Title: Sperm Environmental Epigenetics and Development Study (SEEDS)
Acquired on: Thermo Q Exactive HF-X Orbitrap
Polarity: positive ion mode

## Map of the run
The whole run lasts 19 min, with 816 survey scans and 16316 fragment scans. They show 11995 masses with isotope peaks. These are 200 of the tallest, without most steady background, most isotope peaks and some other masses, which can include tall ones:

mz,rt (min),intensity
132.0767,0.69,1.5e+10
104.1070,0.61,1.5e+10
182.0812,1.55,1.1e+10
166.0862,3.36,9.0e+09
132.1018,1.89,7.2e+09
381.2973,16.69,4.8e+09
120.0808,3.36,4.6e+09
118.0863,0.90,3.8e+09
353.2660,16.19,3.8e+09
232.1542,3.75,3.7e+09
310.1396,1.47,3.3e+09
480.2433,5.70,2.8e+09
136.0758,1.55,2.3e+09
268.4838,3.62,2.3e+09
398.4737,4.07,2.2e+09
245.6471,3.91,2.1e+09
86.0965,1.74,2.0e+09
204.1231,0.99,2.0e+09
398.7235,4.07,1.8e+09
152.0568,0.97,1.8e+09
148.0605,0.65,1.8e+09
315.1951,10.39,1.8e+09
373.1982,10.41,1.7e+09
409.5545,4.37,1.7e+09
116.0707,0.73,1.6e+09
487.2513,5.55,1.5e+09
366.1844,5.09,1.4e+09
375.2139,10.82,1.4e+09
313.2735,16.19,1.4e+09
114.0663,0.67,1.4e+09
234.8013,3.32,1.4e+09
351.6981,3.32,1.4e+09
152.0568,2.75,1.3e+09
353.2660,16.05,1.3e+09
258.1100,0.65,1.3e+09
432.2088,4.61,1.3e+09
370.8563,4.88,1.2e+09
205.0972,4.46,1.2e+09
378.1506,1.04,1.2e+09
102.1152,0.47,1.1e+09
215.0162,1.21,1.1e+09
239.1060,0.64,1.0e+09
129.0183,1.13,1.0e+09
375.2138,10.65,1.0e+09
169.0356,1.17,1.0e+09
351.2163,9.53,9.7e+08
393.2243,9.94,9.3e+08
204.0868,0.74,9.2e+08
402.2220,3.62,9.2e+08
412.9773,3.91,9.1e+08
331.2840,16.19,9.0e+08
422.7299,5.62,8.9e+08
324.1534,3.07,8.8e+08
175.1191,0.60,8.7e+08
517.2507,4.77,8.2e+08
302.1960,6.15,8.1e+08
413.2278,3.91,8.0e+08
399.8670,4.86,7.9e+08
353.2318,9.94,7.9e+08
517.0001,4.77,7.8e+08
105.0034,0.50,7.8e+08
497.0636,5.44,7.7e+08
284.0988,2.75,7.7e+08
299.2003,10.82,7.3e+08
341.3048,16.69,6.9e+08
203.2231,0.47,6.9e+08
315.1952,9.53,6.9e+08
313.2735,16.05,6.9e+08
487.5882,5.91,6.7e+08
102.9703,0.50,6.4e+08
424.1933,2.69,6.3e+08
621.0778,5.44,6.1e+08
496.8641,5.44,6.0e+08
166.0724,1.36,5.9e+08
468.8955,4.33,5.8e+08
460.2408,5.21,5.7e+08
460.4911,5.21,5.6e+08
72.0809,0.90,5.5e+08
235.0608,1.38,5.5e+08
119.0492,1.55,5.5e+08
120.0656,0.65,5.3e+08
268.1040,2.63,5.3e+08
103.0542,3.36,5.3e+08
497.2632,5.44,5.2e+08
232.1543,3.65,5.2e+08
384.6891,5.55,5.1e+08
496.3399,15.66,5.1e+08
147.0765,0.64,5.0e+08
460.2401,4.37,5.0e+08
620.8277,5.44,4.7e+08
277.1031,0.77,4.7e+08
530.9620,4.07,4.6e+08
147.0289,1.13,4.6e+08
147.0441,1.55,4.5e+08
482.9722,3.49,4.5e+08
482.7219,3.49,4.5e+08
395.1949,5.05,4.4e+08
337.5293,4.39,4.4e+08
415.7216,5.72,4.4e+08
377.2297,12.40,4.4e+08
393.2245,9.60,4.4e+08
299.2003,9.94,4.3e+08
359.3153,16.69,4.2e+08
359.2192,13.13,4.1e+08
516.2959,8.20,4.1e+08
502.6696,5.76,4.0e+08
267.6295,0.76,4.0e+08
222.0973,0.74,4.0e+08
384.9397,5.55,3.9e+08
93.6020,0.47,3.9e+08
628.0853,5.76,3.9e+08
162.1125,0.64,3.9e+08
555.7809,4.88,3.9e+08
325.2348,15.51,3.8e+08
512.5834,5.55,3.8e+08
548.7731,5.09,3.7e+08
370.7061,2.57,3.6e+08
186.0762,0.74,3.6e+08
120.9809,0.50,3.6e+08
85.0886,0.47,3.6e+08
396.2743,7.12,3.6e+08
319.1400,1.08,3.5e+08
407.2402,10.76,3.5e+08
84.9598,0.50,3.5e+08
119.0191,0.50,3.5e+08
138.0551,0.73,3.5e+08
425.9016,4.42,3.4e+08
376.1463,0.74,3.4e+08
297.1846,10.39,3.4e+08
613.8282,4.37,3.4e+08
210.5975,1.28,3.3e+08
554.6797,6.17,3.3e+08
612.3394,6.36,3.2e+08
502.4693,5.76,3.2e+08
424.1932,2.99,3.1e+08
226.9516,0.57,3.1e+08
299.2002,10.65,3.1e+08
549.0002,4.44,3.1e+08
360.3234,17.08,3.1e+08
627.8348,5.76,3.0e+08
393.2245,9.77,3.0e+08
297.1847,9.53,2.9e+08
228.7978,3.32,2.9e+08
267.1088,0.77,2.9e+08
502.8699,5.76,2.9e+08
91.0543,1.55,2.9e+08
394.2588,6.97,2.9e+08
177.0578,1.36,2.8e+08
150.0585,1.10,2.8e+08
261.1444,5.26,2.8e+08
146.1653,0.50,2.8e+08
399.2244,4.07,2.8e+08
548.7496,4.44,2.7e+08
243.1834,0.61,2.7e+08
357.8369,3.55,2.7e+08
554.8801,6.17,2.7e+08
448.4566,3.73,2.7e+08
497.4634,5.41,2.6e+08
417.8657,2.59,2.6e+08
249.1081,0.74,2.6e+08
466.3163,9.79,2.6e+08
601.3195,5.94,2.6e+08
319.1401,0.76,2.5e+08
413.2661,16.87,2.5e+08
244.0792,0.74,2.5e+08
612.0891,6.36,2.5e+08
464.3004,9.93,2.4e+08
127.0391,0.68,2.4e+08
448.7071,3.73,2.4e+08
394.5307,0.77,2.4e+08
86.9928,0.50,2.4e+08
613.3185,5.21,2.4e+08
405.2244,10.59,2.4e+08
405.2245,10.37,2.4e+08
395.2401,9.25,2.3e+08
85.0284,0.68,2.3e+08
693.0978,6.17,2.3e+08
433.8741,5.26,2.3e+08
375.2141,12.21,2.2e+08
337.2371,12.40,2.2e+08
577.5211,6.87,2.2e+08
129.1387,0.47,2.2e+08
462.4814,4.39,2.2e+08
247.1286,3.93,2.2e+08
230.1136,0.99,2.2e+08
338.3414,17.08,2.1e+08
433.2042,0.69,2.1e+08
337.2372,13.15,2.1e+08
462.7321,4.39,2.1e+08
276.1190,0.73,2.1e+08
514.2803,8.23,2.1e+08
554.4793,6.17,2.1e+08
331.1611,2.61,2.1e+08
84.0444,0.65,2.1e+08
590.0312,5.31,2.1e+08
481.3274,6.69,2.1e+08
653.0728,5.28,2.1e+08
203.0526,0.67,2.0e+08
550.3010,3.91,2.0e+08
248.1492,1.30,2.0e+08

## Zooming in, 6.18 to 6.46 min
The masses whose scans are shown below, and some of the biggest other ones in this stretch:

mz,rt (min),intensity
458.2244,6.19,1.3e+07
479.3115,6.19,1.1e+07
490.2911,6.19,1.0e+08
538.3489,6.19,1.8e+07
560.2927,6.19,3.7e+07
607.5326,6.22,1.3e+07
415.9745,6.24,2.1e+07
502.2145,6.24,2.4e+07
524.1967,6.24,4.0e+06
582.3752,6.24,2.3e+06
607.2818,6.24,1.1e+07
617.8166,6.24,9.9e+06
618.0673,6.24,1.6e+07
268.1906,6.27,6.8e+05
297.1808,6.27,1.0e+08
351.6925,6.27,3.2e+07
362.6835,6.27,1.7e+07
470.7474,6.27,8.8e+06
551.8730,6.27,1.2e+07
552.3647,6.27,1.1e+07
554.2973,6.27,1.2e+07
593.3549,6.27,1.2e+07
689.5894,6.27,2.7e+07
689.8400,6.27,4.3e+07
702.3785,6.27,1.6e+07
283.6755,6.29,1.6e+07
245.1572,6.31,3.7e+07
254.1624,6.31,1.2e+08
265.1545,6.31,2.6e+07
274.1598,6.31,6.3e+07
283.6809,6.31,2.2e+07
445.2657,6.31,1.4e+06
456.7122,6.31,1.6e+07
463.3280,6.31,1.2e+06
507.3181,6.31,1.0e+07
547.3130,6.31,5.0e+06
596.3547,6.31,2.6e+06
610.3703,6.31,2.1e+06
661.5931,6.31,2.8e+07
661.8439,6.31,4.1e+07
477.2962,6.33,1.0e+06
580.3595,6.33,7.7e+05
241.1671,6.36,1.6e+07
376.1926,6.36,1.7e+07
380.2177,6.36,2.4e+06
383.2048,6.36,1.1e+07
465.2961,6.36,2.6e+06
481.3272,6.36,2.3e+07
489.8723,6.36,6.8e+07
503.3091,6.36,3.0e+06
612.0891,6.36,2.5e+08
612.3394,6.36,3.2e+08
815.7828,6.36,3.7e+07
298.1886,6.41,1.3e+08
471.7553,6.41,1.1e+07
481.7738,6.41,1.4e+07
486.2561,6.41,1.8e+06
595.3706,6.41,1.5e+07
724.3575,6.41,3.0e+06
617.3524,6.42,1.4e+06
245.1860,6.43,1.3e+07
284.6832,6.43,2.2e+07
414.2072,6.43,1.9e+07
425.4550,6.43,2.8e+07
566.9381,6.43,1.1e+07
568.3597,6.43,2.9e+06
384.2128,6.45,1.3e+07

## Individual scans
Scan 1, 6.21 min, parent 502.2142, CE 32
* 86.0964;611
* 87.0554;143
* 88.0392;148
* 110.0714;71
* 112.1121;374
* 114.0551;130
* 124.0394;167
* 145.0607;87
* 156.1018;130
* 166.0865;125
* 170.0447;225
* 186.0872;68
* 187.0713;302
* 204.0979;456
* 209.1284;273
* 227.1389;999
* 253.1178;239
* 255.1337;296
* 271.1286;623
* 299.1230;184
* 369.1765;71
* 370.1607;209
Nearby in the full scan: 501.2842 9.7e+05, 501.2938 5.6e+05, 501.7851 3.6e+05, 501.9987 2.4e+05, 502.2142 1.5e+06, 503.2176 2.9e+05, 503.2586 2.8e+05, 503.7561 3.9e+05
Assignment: Ion C20H32N5O10+, likely [M+H]+ of C20H31N5O10; structure open. Estimated probability 0.80.

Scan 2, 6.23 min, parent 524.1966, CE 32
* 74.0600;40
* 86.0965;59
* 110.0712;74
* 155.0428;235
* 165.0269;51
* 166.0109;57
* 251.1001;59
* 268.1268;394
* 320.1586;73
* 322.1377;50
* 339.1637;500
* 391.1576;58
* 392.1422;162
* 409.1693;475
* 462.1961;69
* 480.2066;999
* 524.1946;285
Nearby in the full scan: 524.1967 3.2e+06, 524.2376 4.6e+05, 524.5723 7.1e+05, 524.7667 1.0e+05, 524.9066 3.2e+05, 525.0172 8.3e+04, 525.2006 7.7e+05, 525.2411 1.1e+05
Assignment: Comes out with scan 1, and together they fit one molecule, C20H31N5O10, as [M+H]+ there and [M+Na]+ here. So this ion is probably C20H31N5NaO10+.

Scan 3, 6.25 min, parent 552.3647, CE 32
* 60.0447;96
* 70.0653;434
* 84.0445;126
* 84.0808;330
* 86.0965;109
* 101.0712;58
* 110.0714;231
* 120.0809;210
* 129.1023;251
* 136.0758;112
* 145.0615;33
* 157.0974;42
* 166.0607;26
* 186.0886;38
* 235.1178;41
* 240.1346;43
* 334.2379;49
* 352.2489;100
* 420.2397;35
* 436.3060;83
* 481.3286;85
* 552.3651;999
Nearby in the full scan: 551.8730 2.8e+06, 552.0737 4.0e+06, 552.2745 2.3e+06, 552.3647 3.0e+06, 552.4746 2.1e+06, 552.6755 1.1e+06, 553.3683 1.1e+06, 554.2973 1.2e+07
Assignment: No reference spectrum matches. Candidate ion formulas, none certain: C29H50N3O7+ 0.88. Top candidate: [M+H]+ of C29H49N3O7. Fragments with one fitting formula: 129.1023 C6H13N2O+, 120.0809 C8H10N+, 110.0714 C5H8N3+, 84.0808 C5H10N+, 70.0653 C4H8N+. Possible markers: 120.0809 (phenylalanine immonium), 110.0714 (histidine immonium), 84.0808 (lysine or pipecolate immonium). The spectrum may be mixed.

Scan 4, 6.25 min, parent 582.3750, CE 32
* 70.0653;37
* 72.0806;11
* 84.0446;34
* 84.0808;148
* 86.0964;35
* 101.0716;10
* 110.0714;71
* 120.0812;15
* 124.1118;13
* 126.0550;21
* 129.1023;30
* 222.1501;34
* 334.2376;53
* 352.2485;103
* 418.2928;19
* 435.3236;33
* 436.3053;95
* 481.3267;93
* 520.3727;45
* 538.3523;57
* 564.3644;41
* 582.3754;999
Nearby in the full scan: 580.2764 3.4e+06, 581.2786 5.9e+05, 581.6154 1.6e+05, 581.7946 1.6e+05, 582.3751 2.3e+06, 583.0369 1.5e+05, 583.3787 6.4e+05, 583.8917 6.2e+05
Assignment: Ion C30H52N3O8+; neutral C30H51N3O8, RDBE 7; structure open.

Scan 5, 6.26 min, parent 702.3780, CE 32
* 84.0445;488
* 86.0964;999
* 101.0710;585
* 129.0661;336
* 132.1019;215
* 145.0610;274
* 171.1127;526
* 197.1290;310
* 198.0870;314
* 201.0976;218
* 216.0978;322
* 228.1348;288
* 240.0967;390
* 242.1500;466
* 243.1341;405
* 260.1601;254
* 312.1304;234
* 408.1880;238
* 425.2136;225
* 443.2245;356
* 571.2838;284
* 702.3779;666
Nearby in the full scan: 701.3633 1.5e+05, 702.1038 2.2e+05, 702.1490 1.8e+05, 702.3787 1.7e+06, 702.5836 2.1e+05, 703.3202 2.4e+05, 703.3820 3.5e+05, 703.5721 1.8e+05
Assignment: Ion C29H52N9O11+, likely [M+H]+ of C29H51N9O11; structure open. Estimated probability 0.98. Likely class: Polypeptides.

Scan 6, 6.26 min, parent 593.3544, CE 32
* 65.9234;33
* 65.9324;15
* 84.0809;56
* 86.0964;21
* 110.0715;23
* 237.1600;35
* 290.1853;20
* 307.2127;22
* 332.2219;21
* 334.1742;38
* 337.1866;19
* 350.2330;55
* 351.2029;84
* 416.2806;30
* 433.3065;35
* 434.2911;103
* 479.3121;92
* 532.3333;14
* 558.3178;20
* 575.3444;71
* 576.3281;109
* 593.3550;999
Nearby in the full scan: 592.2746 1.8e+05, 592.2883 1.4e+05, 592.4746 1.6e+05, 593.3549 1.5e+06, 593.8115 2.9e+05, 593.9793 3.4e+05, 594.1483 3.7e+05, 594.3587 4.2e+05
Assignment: Formula only (level 4): ion C30H49N4O8+; adduct uncertain.

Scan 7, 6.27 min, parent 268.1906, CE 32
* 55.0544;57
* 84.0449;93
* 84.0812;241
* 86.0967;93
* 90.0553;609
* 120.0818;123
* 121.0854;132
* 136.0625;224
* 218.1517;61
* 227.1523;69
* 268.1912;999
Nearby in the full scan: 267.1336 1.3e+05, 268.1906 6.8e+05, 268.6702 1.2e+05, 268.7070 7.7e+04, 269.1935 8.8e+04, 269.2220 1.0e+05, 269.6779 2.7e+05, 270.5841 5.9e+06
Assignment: Tentative composition C15H26NO3+. Estimated probability 0.51.

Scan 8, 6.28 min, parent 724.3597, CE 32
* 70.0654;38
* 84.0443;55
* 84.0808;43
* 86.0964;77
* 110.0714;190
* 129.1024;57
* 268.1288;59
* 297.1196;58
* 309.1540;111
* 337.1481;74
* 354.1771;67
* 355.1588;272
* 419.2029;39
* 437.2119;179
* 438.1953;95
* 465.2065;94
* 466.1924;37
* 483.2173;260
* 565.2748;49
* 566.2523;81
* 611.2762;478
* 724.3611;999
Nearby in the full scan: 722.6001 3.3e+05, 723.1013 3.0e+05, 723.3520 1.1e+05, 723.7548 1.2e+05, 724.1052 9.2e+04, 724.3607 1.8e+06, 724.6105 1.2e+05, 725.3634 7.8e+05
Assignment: Ion C29H51N9NaO11+, likely [M+Na]+ of C29H51N9O11; structure open. Estimated probability 0.81.

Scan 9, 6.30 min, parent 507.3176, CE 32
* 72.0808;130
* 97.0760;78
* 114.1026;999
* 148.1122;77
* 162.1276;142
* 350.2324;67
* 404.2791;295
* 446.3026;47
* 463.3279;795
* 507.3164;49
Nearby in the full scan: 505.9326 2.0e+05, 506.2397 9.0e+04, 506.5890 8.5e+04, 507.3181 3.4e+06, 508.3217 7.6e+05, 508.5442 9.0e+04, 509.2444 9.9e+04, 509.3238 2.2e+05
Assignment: Tentative composition C26H43N4O6+. Another ion of the same compound would help confirm this. Estimated probability 0.80.

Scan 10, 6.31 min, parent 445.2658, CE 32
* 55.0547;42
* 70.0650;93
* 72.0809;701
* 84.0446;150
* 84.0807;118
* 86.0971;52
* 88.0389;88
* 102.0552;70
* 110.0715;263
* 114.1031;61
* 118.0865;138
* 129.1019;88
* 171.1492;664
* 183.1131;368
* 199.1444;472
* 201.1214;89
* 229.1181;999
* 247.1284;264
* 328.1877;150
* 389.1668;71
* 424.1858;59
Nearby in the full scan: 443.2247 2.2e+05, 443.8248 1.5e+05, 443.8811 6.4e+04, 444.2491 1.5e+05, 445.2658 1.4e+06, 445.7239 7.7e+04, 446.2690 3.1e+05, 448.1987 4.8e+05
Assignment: Ion C20H37N4O7+, likely [M+H]+ of C20H36N4O7; structure open. Estimated probability 0.99.
Candidates for C20H36N4O7 [M+H]+, with the chance of each: CC(C)C(N)C(=O)NC(C(=O)NC(CCC(=O)O)C(=O)NC(C(=O)O)C(C)C)C(C)C (in silico), p=0.19 | something else, p=0.81

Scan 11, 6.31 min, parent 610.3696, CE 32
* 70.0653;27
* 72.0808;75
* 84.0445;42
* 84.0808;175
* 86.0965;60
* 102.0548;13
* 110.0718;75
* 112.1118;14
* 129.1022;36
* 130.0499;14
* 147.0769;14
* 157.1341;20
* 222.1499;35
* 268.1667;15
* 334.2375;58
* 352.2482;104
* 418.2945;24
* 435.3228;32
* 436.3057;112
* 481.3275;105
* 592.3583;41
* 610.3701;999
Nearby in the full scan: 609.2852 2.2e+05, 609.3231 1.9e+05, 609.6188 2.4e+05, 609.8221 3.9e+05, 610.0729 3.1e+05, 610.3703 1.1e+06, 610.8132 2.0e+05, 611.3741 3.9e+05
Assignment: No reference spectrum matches. Candidate ion formulas, none certain: C31H52N3O9+ 0.87. Top candidate: [M+H]+ of C31H51N3O9. Losses from the precursor: C5H7NO3 to 481.3275. Fragments with one fitting formula: 110.0718 C5H8N3+, 86.0965 C5H12N+, 84.0808 C5H10N+, 84.0445 C4H6NO+, 72.0808 C4H10N+. Possible markers: 110.0718 (histidine immonium), 86.0965 (leucine or isoleucine immonium), 84.0808 (lysine or pipecolate immonium). The spectrum may be mixed.

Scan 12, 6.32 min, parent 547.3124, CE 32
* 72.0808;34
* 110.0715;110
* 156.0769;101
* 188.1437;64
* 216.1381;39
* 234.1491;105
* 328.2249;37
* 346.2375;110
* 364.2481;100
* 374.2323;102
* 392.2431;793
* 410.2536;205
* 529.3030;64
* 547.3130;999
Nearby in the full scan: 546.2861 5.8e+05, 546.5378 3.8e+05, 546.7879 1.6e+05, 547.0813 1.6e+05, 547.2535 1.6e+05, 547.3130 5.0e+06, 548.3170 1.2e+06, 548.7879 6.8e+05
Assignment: Tentative composition C28H43N4O7+. Estimated probability 0.57.

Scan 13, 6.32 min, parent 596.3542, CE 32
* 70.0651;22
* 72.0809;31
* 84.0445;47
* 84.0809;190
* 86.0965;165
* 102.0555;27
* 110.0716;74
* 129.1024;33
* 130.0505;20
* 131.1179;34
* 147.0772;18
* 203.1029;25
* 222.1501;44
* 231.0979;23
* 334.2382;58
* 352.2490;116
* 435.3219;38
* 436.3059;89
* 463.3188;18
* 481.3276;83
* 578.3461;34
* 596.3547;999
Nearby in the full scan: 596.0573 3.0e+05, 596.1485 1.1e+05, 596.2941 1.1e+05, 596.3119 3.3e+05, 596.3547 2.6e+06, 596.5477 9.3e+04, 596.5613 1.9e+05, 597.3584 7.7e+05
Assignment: Formula C30H49N3O9 ([M+H]+), rings plus double bonds: 8. No structure assigned.

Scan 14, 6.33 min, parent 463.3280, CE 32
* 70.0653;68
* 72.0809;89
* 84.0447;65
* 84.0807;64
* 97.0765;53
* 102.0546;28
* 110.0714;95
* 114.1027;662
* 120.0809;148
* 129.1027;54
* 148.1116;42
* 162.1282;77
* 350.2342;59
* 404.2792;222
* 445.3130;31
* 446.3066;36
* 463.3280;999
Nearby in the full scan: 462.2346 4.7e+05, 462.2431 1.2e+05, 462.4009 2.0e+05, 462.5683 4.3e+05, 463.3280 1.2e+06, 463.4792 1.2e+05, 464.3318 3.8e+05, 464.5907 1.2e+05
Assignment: Appears at about the same time as scan 9, whose fragments include this mass, so it may be a piece broken off in the ion source. Going by this scan only: Ion C25H43N4O4+, likely [M+H]+ of C25H42N4O4; structure open. Estimated probability 0.79.

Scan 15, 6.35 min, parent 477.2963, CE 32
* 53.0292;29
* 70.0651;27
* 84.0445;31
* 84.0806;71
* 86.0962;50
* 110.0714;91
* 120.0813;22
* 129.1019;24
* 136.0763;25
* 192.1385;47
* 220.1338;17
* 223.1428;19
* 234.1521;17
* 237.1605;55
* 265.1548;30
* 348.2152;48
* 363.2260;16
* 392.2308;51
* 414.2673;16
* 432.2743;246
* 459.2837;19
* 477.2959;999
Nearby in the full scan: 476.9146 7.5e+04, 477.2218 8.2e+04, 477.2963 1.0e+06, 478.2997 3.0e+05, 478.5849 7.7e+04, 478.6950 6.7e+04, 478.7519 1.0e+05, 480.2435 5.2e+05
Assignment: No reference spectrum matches. No confident formula. Losses from the precursor: CH3NO to 432.2743. Fragments with one fitting formula: 110.0714 C5H8N3+, 86.0962 C5H12N+, 84.0806 C5H10N+, 84.0445 C4H6NO+, 70.0651 C4H8N+. Possible markers: 110.0714 (histidine immonium), 86.0962 (leucine or isoleucine immonium), 84.0806 (lysine or pipecolate immonium).

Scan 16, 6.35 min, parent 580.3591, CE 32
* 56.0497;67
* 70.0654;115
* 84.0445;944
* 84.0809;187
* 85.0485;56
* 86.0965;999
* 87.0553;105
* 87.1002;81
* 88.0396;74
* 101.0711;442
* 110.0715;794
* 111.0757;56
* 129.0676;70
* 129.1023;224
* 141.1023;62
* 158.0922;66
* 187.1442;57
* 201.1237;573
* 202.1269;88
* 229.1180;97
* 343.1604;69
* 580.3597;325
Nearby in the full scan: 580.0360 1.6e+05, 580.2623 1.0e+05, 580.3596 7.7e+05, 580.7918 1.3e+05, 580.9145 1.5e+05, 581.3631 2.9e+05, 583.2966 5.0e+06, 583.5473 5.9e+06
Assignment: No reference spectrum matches. Candidate ion formulas, none certain: C30H50N3O8+ 0.76. Top candidate: [M+H]+ of C30H49N3O8. Fragments with one fitting formula: 129.1023 C6H13N2O+, 110.0715 C5H8N3+, 101.0711 C4H9N2O+, 86.0965 C5H12N+, 84.0445 C4H6NO+. Possible markers: 110.0715 (histidine immonium), 86.0965 (leucine or isoleucine immonium), 84.0445 (glutamate or glutamine fragment). The spectrum may be mixed.

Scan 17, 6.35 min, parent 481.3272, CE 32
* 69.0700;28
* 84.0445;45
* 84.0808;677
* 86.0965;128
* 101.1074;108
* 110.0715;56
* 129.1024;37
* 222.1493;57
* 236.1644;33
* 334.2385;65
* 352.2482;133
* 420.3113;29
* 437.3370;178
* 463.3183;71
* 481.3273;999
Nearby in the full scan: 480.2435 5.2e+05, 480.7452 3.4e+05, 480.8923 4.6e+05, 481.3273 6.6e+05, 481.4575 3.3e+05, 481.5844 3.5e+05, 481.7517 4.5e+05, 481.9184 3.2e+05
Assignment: Tentative composition C26H45N2O6+. Estimated probability 0.81. The spectrum may be mixed.

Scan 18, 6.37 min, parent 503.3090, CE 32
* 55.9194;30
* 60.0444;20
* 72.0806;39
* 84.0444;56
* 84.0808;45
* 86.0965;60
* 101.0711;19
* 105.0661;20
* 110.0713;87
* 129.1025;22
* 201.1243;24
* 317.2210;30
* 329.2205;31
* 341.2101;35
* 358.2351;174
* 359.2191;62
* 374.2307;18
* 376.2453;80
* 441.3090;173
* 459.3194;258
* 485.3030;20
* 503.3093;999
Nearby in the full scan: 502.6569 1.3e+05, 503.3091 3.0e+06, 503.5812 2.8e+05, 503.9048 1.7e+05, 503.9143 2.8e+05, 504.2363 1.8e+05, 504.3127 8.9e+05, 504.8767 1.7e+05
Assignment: Tentative composition C26H44N2NaO6+. Another ion of the same compound would help confirm this. Estimated probability 0.79.

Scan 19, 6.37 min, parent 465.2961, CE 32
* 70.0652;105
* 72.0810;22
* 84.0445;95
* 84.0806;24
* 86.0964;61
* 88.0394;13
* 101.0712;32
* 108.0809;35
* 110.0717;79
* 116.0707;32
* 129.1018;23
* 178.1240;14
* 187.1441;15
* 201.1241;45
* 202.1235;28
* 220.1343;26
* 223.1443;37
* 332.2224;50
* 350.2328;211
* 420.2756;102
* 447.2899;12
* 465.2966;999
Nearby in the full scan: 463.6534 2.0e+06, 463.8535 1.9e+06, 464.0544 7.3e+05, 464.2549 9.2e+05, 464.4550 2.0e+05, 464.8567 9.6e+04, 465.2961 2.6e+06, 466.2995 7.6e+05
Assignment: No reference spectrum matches. Candidate ion formulas, none certain: C25H41N2O6+ 0.59. Top candidate: [M+H]+ of C25H40N2O6. Losses from the precursor: CH3NO to 420.2756. Fragments with one fitting formula: 108.0809 C7H10N+, 86.0964 C5H12N+, 84.0445 C4H6NO+, 70.0652 C4H8N+. Possible markers: 86.0964 (leucine or isoleucine immonium), 84.0445 (glutamate or glutamine fragment), 70.0652 (proline immonium).

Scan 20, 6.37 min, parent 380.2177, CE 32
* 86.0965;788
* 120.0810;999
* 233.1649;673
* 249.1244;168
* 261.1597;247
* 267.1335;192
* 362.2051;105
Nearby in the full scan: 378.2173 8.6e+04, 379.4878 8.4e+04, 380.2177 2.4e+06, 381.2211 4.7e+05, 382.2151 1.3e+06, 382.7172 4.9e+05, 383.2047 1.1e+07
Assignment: Ion C19H30N3O5+, likely [M+H]+ of C19H29N3O5; structure open. Estimated probability 0.98. Likely class: Polypeptides.
Candidates for C19H29N3O5 [M+H]+, with the chance of each: Ile-Phe-Thr, CCC(C)C(N)C(=O)NC(Cc1ccccc1)C(=O)NC(C(=O)O)C(C)O, p=0.22 | Leu-Phe-Thr, CC(C)CC(N)C(=O)NC(Cc1ccccc1)C(=O)NC(C(=O)O)C(C)O, p=0.19 | something else, p=0.59

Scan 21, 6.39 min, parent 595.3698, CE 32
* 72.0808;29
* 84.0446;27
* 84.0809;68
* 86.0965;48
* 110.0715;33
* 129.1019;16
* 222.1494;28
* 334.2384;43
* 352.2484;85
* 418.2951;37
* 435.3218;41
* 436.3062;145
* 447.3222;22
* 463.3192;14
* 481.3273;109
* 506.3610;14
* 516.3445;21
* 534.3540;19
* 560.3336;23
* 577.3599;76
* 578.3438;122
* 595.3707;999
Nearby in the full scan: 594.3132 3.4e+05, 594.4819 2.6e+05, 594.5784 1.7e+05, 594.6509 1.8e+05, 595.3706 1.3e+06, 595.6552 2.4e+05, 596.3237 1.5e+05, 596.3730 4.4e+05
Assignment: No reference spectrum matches. Candidate ion formulas, none certain: C30H51N4O8+ 0.80; C33H52N2NaO6+ 0.18. Losses from the precursor: NH3 to 578.3438, H2O to 577.3599, H2O + NH3 to 560.3336. Fragments with one fitting formula: 110.0715 C5H8N3+, 86.0965 C5H12N+, 84.0809 C5H10N+, 84.0446 C4H6NO+, 72.0808 C4H10N+. Possible markers: 110.0715 (histidine immonium), 86.0965 (leucine or isoleucine immonium), 84.0809 (lysine or pipecolate immonium).

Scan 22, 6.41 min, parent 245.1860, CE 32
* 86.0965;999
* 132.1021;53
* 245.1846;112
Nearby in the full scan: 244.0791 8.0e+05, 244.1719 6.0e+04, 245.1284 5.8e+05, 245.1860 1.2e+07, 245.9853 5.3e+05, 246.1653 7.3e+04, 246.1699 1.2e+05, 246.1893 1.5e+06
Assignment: Tentatively Leucylleucine, CC(C)CC(N)C(=O)NC(CC(C)C)C(=O)O or a related isomer (C12H24N2O3, [M+H]+). Estimated probability 0.53. Likely class: Carboxylic acids and derivatives.

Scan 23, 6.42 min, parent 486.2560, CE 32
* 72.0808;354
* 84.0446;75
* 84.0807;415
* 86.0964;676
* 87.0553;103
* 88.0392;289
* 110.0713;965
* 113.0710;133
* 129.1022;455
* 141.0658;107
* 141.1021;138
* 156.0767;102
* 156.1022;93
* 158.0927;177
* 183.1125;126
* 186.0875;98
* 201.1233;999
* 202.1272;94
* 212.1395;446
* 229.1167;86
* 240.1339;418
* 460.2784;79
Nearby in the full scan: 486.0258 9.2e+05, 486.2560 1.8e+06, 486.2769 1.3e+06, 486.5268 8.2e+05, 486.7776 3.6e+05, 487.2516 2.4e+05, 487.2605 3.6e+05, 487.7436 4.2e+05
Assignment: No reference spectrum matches. Candidate ion formulas, none certain: C21H36N5O8+ 0.51. Top candidate: [M+H]+ of C21H35N5O8. Fragments with one fitting formula: 129.1022 C6H13N2O+, 110.0713 C5H8N3+, 86.0964 C5H12N+, 84.0807 C5H10N+, 72.0808 C4H10N+. Possible markers: 110.0713 (histidine immonium), 86.0964 (leucine or isoleucine immonium), 84.0807 (lysine or pipecolate immonium). The spectrum may be mixed.

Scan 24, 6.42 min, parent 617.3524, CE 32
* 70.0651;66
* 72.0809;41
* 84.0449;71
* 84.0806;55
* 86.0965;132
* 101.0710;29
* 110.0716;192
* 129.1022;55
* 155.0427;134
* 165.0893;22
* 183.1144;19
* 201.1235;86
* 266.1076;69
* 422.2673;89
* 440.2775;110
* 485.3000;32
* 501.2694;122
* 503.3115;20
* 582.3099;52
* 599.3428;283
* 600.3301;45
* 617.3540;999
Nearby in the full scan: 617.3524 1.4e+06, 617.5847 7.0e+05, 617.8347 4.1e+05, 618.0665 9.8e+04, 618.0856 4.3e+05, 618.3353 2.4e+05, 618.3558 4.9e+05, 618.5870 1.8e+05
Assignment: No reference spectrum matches. No confident formula. Losses from the precursor: H2O to 599.3428. Fragments with one fitting formula: 129.1022 C6H13N2O+, 110.0716 C5H8N3+, 86.0965 C5H12N+, 84.0449 C4H6NO+, 70.0651 C4H8N+. Possible markers: 110.0716 (histidine immonium), 86.0965 (leucine or isoleucine immonium), 84.0449 (glutamate or glutamine fragment). The spectrum may be mixed.

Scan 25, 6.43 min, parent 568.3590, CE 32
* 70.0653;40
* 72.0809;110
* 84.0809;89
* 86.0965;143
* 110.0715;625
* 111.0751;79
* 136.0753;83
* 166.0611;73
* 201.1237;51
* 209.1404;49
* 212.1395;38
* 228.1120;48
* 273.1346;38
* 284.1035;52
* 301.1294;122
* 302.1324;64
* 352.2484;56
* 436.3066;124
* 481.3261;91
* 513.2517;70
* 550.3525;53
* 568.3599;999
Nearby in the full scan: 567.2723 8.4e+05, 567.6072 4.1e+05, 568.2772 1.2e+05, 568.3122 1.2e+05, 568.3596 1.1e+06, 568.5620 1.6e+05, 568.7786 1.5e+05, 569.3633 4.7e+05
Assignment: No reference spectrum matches. No confident formula. Fragments with one fitting formula: 110.0715 C5H8N3+, 86.0965 C5H12N+, 84.0809 C5H10N+, 72.0809 C4H10N+, 70.0653 C4H8N+. Possible markers: 110.0715 (histidine immonium), 86.0965 (leucine or isoleucine immonium).

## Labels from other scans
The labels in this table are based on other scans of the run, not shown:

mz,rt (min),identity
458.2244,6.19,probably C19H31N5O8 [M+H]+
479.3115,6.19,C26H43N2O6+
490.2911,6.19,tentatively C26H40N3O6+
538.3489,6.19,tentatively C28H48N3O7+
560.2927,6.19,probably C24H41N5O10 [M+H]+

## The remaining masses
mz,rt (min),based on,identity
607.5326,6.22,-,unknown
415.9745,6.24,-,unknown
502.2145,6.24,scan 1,probably C20H31N5O10 [M+H]+
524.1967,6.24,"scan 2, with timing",probably [M+Na]+ of the molecule that gives 502.2145 (C20H31N5O10)
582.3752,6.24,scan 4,C30H52N3O8+
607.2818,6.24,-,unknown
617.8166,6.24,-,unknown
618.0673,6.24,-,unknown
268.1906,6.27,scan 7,tentatively C15H26NO3+
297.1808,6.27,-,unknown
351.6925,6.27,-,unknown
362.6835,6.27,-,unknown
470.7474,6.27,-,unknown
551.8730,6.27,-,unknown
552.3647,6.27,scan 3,unknown
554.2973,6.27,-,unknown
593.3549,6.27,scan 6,C30H49N4O8+
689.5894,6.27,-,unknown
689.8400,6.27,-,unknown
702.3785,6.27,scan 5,probably C29H51N9O11 [M+H]+
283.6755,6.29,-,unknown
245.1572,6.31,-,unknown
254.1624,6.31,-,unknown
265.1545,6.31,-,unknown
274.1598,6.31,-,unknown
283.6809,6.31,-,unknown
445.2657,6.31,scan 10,probably C20H36N4O7 [M+H]+
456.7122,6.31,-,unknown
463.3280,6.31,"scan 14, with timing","C25H43N4O4+, probably an in-source fragment of the molecule that gives 507.3181 (tentatively C26H43N4O6+)"
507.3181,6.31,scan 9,tentatively C26H43N4O6+
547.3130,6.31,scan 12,tentatively C28H43N4O7+
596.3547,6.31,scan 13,probably C30H49N3O9 [M+H]+
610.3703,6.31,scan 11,unknown
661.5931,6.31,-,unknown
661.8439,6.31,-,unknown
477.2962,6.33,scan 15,unknown
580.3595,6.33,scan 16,unknown
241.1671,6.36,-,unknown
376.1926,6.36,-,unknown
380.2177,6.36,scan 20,probably C19H29N3O5 [M+H]+
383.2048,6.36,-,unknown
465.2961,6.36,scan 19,unknown
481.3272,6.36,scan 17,tentatively C26H45N2O6+ (the spectrum may be mixed)
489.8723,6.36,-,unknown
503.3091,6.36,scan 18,tentatively C26H44N2NaO6+
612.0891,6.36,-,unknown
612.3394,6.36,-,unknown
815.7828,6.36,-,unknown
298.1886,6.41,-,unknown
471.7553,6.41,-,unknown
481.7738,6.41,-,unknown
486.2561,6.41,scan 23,unknown
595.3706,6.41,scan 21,unknown
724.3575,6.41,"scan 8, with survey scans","probably an isotope peak of 723.3564, and not the ion that its scan alone suggests"
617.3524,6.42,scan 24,unknown
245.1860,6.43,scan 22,"tentatively Leucylleucine or an isomer, C12H24N2O3 [M+H]+"
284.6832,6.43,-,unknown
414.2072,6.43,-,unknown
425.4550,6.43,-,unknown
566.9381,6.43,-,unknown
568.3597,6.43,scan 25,unknown
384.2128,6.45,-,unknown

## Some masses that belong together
- At 6.24 min, 2 masses probably come from one molecule, C20H31N5O10: 502.2145 [M+H]+ and 524.1967 [M+Na]+.